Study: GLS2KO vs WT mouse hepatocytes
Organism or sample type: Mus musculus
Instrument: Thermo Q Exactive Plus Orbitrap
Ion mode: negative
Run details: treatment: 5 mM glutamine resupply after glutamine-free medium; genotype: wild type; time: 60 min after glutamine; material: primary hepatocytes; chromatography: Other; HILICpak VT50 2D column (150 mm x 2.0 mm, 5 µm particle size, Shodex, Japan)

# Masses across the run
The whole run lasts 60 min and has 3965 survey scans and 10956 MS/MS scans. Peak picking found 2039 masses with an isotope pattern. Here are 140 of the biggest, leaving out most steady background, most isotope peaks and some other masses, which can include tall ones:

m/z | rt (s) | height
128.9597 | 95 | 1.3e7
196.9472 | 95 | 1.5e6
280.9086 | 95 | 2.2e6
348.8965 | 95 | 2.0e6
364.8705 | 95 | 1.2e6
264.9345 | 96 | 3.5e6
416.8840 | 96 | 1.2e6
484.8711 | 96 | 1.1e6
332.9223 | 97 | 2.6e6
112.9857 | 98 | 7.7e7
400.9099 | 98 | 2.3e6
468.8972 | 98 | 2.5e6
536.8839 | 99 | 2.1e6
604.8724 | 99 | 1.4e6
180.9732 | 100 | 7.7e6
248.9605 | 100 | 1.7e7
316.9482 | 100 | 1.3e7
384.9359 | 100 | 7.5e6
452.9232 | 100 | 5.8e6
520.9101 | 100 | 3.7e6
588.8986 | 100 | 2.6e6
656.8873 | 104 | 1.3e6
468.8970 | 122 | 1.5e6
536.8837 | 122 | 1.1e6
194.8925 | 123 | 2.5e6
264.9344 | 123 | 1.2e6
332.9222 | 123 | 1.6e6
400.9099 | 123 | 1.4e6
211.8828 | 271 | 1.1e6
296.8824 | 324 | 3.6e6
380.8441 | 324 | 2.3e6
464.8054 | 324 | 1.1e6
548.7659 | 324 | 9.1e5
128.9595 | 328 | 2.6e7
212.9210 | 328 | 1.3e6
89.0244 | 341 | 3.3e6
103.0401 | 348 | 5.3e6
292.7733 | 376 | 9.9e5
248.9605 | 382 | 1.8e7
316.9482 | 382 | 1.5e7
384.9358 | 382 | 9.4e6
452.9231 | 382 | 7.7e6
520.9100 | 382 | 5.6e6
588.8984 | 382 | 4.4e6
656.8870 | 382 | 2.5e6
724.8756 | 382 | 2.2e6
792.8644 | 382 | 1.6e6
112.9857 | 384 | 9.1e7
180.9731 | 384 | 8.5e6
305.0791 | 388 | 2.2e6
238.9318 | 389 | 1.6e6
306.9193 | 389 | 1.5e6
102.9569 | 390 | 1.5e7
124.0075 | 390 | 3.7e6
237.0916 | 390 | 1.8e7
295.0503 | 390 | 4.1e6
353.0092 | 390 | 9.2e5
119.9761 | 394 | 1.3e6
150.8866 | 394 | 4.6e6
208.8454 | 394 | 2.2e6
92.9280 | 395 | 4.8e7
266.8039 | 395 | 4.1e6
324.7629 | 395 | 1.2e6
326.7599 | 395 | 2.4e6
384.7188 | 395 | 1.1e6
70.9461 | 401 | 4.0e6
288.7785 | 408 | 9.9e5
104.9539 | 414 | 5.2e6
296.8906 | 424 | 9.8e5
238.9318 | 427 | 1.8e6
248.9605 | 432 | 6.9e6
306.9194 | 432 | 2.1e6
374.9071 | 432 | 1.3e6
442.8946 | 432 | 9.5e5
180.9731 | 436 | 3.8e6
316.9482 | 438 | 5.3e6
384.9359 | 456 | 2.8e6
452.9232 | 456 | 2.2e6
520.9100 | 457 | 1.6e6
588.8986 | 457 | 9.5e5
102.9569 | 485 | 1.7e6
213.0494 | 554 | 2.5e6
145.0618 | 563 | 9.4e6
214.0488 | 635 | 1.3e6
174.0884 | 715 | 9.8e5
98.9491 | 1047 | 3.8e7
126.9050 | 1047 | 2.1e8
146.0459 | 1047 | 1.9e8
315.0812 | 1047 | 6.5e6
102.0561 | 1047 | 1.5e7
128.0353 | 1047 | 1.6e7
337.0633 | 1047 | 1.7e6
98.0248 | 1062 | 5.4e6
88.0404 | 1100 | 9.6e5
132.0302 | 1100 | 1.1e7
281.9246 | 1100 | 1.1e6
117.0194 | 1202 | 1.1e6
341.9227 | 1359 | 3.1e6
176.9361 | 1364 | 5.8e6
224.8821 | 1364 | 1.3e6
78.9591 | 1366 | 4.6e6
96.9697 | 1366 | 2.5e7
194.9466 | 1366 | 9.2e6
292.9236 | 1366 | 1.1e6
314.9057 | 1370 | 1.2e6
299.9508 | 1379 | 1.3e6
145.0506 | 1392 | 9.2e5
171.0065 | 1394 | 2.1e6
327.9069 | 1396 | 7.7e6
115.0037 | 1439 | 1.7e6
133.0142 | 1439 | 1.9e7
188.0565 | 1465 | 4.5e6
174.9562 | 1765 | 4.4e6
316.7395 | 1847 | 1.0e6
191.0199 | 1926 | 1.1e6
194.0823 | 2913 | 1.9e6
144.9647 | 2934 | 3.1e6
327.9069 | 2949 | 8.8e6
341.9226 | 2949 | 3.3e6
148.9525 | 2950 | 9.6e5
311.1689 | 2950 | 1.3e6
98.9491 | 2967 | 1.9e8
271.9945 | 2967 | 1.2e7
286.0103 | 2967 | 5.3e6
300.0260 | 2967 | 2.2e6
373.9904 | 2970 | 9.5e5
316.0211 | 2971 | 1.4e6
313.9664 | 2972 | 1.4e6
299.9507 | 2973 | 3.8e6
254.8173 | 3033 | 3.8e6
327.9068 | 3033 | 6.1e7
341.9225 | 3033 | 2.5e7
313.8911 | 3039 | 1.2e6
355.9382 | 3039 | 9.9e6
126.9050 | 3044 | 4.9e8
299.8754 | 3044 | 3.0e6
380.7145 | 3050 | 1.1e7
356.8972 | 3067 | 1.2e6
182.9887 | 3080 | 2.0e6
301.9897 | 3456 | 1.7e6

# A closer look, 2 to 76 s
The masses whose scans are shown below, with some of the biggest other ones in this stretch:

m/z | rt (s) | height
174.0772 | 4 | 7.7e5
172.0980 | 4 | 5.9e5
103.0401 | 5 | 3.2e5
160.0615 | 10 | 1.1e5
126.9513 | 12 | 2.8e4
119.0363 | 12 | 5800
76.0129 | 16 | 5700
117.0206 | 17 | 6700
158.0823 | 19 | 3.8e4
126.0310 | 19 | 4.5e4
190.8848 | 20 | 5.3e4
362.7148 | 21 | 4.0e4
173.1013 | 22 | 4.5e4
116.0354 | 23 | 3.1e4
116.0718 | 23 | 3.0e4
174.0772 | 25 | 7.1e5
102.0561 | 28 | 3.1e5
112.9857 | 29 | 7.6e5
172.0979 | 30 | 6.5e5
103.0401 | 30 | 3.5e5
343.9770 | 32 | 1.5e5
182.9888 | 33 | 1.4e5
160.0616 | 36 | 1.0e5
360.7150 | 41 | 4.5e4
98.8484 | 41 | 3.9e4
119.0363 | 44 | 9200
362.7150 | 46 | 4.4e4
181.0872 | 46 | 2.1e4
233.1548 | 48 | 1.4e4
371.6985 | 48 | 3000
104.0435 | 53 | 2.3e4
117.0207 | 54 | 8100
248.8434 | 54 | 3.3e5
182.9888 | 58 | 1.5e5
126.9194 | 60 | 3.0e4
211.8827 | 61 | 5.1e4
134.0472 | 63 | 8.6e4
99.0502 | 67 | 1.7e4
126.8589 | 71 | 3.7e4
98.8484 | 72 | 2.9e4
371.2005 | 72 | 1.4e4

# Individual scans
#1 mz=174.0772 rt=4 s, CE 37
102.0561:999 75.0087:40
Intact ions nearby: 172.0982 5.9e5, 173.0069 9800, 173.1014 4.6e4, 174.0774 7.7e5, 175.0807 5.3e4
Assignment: Ion C7H12NO4-, likely [M-H]- of C7H13NO4; structure open. Likely class: Carboxylic acids and derivatives.
Assigned peaks: 75.0087: C2H3O3-; 102.0561: C4H8NO2-

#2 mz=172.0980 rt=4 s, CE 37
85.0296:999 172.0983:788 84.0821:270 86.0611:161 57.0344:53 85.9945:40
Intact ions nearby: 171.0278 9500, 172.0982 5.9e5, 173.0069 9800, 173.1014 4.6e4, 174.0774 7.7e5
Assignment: Ion C8H14NO3-, likely [M-H]- of C8H15NO3; structure open.
Candidates for C8H15NO3 [M-H]-, with the chance of each: 0.33 CC(C)(C(=O)O)N1CCOCC1; 0.67 other
Assigned peaks: 57.0344: C3H5O-; 84.0821: C5H10N-; 85.0296: C4H5O2-; 86.0611: C4H8NO-; 172.0983: C8H14NO3- (precursor)

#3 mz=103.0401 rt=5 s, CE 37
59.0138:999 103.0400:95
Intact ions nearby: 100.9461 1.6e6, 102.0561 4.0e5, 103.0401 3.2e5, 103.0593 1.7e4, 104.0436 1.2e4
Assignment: Composition C4H7O3-; not identified further.
Assigned peaks: 59.0138: C2H3O2-; 103.0400: C4H7O3- (precursor)

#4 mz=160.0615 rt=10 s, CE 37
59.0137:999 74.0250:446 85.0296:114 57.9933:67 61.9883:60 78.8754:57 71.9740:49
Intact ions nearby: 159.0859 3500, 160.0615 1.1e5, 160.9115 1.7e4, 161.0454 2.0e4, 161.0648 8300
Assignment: Composition C6H10NO4-; not identified further.
Assigned peaks: 57.9933: CNO2-; 59.0137: C2H3O2-; 74.0250: C2H4NO2-; 85.0296: C4H5O2-

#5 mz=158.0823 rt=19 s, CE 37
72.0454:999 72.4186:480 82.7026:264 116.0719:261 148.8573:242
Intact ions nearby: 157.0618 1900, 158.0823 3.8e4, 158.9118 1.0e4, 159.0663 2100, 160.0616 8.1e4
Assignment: Ion C7H12NO3-, likely [M-H]- of C7H13NO3; structure open.
Assigned peaks: 72.0454: C3H6NO-; 116.0719: C5H10NO2-

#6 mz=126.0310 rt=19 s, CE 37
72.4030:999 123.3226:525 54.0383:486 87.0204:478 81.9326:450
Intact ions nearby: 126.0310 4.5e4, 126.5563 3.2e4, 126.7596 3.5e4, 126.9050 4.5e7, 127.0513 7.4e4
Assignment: Ion C4H4N3O2-, likely [M-H]- of C4H5N3O2; structure open. Much of the strong signal is not assigned to this ion. The spectrum may be mixed.

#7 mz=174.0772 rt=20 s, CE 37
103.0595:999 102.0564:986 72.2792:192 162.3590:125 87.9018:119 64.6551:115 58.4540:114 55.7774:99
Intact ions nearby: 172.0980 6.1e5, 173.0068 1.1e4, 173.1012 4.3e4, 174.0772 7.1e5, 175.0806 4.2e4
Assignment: Ion C7H12NO4-, likely [M-H]- of C7H13NO4; structure open. Much of the strong signal is not assigned to this ion.

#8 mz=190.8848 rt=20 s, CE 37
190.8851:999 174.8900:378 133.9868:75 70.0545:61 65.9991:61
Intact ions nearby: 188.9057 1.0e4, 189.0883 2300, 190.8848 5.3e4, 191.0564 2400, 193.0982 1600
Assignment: Likely inorganic or metal-containing ion.

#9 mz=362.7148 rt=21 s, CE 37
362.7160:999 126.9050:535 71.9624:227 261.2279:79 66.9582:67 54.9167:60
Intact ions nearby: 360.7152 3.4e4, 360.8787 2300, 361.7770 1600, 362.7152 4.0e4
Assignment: Likely inorganic or metal-containing ion.

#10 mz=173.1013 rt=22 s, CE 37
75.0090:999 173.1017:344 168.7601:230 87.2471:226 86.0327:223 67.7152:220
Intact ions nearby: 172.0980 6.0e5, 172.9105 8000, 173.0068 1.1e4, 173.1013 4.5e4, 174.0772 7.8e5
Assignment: Ion C8H14NO3-, likely [M-H]- of C8H15NO3; structure open. The selected precursor is its M+1 isotope peak.

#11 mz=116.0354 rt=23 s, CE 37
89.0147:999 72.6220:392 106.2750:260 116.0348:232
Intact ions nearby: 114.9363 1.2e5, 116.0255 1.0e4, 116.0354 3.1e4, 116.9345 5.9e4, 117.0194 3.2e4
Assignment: Ion formula probably C4H6NO3-. A better scan would help confirm this. Much of the strong signal is not assigned to this ion. The spectrum may be mixed.

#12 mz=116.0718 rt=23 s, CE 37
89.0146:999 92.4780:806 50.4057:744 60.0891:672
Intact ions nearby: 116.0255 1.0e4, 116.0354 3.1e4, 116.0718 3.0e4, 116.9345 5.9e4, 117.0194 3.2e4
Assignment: Composition C5H10NO2-; not identified further. A better scan would help confirm this. Much of the strong signal is not assigned to this ion. The spectrum may be mixed.

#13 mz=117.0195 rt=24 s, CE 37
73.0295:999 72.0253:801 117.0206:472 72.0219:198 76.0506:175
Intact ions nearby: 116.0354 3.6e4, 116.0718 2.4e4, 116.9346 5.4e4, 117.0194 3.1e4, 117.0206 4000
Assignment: Ion C4H5O4-, likely [M-H]- of C4H6O4; structure open. The spectrum may be mixed.
Candidates for C4H6O4 [M-H]-, with the chance of each: 0.34 Succinic acid, O=C(O)CCC(=O)O; 0.11 2,3-dihydroxybut-2-enoic acid, CC(O)=C(O)C(=O)O; 0.11 Methylmalonic acid, CC(C(=O)O)C(=O)O; 0.44 other
Assigned peaks: 73.0295: C3H5O2-; 117.0206: C4H5O4- (precursor)

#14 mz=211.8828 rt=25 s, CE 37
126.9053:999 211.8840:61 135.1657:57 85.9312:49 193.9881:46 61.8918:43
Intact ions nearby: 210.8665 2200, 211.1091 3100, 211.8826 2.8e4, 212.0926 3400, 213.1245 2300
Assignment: Likely inorganic or metal-containing ion.

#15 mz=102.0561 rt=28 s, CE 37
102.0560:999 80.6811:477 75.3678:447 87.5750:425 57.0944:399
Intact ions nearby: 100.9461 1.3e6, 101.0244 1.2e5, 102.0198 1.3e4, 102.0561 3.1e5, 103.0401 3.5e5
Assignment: Composition C4H8NO2-; not identified further. May be an in-source fragment. Much of the strong signal is not assigned to this ion.

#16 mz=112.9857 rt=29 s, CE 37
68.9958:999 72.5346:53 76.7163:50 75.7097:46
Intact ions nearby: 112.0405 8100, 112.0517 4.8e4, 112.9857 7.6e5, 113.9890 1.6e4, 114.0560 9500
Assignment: Composition C2F3O2-; not identified further. May be an in-source fragment.
Assigned peaks: 68.9958: CF3-

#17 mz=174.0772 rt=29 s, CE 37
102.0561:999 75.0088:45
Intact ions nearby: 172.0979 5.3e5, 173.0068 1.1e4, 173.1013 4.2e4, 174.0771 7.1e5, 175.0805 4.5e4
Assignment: Ion C7H12NO4-, likely [M-H]- of C7H13NO4; structure open. Likely class: Carboxylic acids and derivatives.
Assigned peaks: 75.0088: C2H3O3-; 102.0561: C4H8NO2-

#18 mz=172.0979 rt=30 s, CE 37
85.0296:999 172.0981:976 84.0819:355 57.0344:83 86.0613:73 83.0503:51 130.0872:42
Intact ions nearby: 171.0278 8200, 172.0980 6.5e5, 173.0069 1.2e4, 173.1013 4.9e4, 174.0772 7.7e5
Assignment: Ion C8H14NO3-, likely [M-H]- of C8H15NO3; structure open.
Candidates for C8H15NO3 [M-H]-, with the chance of each: 0.33 CC(C)(C(=O)O)N1CCOCC1; 0.67 other
Assigned peaks: 57.0344: C3H5O-; 83.0503: C5H7O-; 84.0819: C5H10N-; 85.0296: C4H5O2-; 86.0613: C4H8NO-; 130.0872: C6H12NO2-; 172.0981: C8H14NO3- (precursor)

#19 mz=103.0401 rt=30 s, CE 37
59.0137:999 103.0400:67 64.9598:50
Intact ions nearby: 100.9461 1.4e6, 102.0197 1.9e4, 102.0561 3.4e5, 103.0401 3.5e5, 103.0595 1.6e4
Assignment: Composition C4H7O3-; not identified further. A better scan would help confirm this.
Assigned peaks: 59.0137: C2H3O2-; 103.0400: C4H7O3- (precursor)

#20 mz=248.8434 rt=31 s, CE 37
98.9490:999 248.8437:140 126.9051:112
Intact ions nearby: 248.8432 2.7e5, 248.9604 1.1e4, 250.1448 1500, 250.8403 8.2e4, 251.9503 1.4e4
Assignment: Likely inorganic or metal-containing ion.

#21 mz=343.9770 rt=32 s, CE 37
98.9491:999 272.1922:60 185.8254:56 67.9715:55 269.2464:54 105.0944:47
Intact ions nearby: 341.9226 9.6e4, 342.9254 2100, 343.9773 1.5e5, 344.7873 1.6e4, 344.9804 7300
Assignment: Likely inorganic or metal-containing ion.

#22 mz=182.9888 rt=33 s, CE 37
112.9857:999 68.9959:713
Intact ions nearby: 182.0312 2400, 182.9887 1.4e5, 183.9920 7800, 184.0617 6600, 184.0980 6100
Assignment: Composition C3HF6O2-; not identified further. Likely class: Organooxygen compounds.
Assigned peaks: 68.9959: CF3-; 112.9857: C2F3O2-

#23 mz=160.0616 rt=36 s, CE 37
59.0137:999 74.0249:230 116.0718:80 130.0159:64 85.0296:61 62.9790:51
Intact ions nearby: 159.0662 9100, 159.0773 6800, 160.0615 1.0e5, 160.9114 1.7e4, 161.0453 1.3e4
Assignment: Composition C6H10NO4-; not identified further.
Assigned peaks: 59.0137: C2H3O2-; 74.0249: C2H4NO2-; 85.0296: C4H5O2-; 116.0718: C5H10NO2-

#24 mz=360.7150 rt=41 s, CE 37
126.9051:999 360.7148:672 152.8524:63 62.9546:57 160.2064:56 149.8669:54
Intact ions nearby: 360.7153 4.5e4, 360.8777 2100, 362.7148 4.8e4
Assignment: Likely inorganic or metal-containing ion.

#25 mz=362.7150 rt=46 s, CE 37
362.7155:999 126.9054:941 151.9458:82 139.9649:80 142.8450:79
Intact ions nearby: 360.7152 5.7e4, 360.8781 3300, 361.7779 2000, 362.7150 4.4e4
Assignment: Likely inorganic or metal-containing ion.

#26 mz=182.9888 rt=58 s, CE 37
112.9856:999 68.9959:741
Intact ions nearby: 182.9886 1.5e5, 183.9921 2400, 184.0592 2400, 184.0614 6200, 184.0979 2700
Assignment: Composition C3HF6O2-; not identified further. Likely class: Organooxygen compounds.
Assigned peaks: 68.9959: CF3-; 112.9856: C2F3O2-

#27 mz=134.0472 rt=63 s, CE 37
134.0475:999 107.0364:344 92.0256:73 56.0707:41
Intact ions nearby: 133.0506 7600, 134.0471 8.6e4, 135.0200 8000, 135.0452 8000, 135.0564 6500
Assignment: Composition C5H4N5-; not identified further.
Assigned peaks: 92.0256: C4H2N3-; 107.0364: C4H3N4-; 134.0475: C5H4N5- (precursor)

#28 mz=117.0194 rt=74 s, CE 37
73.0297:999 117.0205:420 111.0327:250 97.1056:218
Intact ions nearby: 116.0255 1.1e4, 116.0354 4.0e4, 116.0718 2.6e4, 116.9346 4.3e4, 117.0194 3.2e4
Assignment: Ion C4H5O4-, likely [M-H]- of C4H6O4; structure open.
Candidates for C4H6O4 [M-H]-, with the chance of each: 0.36 Succinic acid, O=C(O)CCC(=O)O; 0.05 CC(O)C(=O)C(=O)O; 0.05 Methylmalonic acid, CC(C(=O)O)C(=O)O; 0.54 other
Assigned peaks: 73.0297: C3H5O2-; 117.0205: C4H5O4- (precursor)

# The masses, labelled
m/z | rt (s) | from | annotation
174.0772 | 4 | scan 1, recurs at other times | probably C7H13NO4 [M-H]- (perhaps background, or a peak's tail)
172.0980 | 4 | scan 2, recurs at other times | probably C8H15NO3 [M-H]- (perhaps background, or a peak's tail)
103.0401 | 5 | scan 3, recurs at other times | C4H7O3- (perhaps background, or a peak's tail)
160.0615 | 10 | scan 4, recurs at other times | C6H10NO4- (perhaps background, or a peak's tail)
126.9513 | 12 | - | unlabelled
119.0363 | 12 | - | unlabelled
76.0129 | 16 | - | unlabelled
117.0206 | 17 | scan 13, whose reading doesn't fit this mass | unlabelled
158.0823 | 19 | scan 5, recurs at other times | probably C7H13NO3 [M-H]- (perhaps background, or a peak's tail)
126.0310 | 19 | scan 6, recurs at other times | probably C4H5N3O2 [M-H]- (the spectrum may be mixed) (perhaps background, or a peak's tail)
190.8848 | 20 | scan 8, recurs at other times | probably an inorganic or metal-containing ion (perhaps background, or a peak's tail)
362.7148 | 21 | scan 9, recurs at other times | probably an inorganic or metal-containing ion (perhaps background, or a peak's tail)
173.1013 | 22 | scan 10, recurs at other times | perhaps an isotope peak of C8H14NO3- (perhaps background, or a peak's tail)
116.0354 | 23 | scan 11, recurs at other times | tentatively C4H6NO3- (the spectrum may be mixed) (perhaps background, or a peak's tail)
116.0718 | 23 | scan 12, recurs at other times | probably C5H10NO2- (the spectrum may be mixed) (perhaps background, or a peak's tail)
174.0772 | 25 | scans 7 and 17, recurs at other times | probably C7H13NO4 [M-H]- (the spectrum may be mixed) (perhaps background, or a peak's tail)
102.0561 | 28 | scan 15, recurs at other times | probably C4H8NO2- (the spectrum may be mixed) (perhaps background, or a peak's tail)
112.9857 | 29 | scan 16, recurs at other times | probably C2F3O2- (perhaps background, or a peak's tail)
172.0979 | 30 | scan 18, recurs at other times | probably C8H15NO3 [M-H]- (perhaps background, or a peak's tail)
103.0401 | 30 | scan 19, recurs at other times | probably C4H7O3- (perhaps background, or a peak's tail)
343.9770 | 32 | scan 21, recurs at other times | probably an inorganic or metal-containing ion (perhaps background, or a peak's tail)
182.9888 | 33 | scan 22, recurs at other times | C3HF6O2- (perhaps background, or a peak's tail)
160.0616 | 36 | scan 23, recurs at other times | C6H10NO4- (perhaps background, or a peak's tail)
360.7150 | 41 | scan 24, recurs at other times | probably an inorganic or metal-containing ion (perhaps background, or a peak's tail)
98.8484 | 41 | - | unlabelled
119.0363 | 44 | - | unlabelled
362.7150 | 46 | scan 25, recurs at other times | probably an inorganic or metal-containing ion (perhaps background, or a peak's tail)
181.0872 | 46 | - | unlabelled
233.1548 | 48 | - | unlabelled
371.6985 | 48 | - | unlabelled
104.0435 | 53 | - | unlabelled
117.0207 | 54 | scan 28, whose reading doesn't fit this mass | unlabelled
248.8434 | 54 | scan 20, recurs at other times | probably an inorganic or metal-containing ion (perhaps background, or a peak's tail)
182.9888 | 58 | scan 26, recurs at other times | C3HF6O2- (perhaps background, or a peak's tail)
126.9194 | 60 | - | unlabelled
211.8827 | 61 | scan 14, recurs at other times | probably an inorganic or metal-containing ion (perhaps background, or a peak's tail)
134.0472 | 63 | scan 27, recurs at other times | C5H4N5- (perhaps background, or a peak's tail)
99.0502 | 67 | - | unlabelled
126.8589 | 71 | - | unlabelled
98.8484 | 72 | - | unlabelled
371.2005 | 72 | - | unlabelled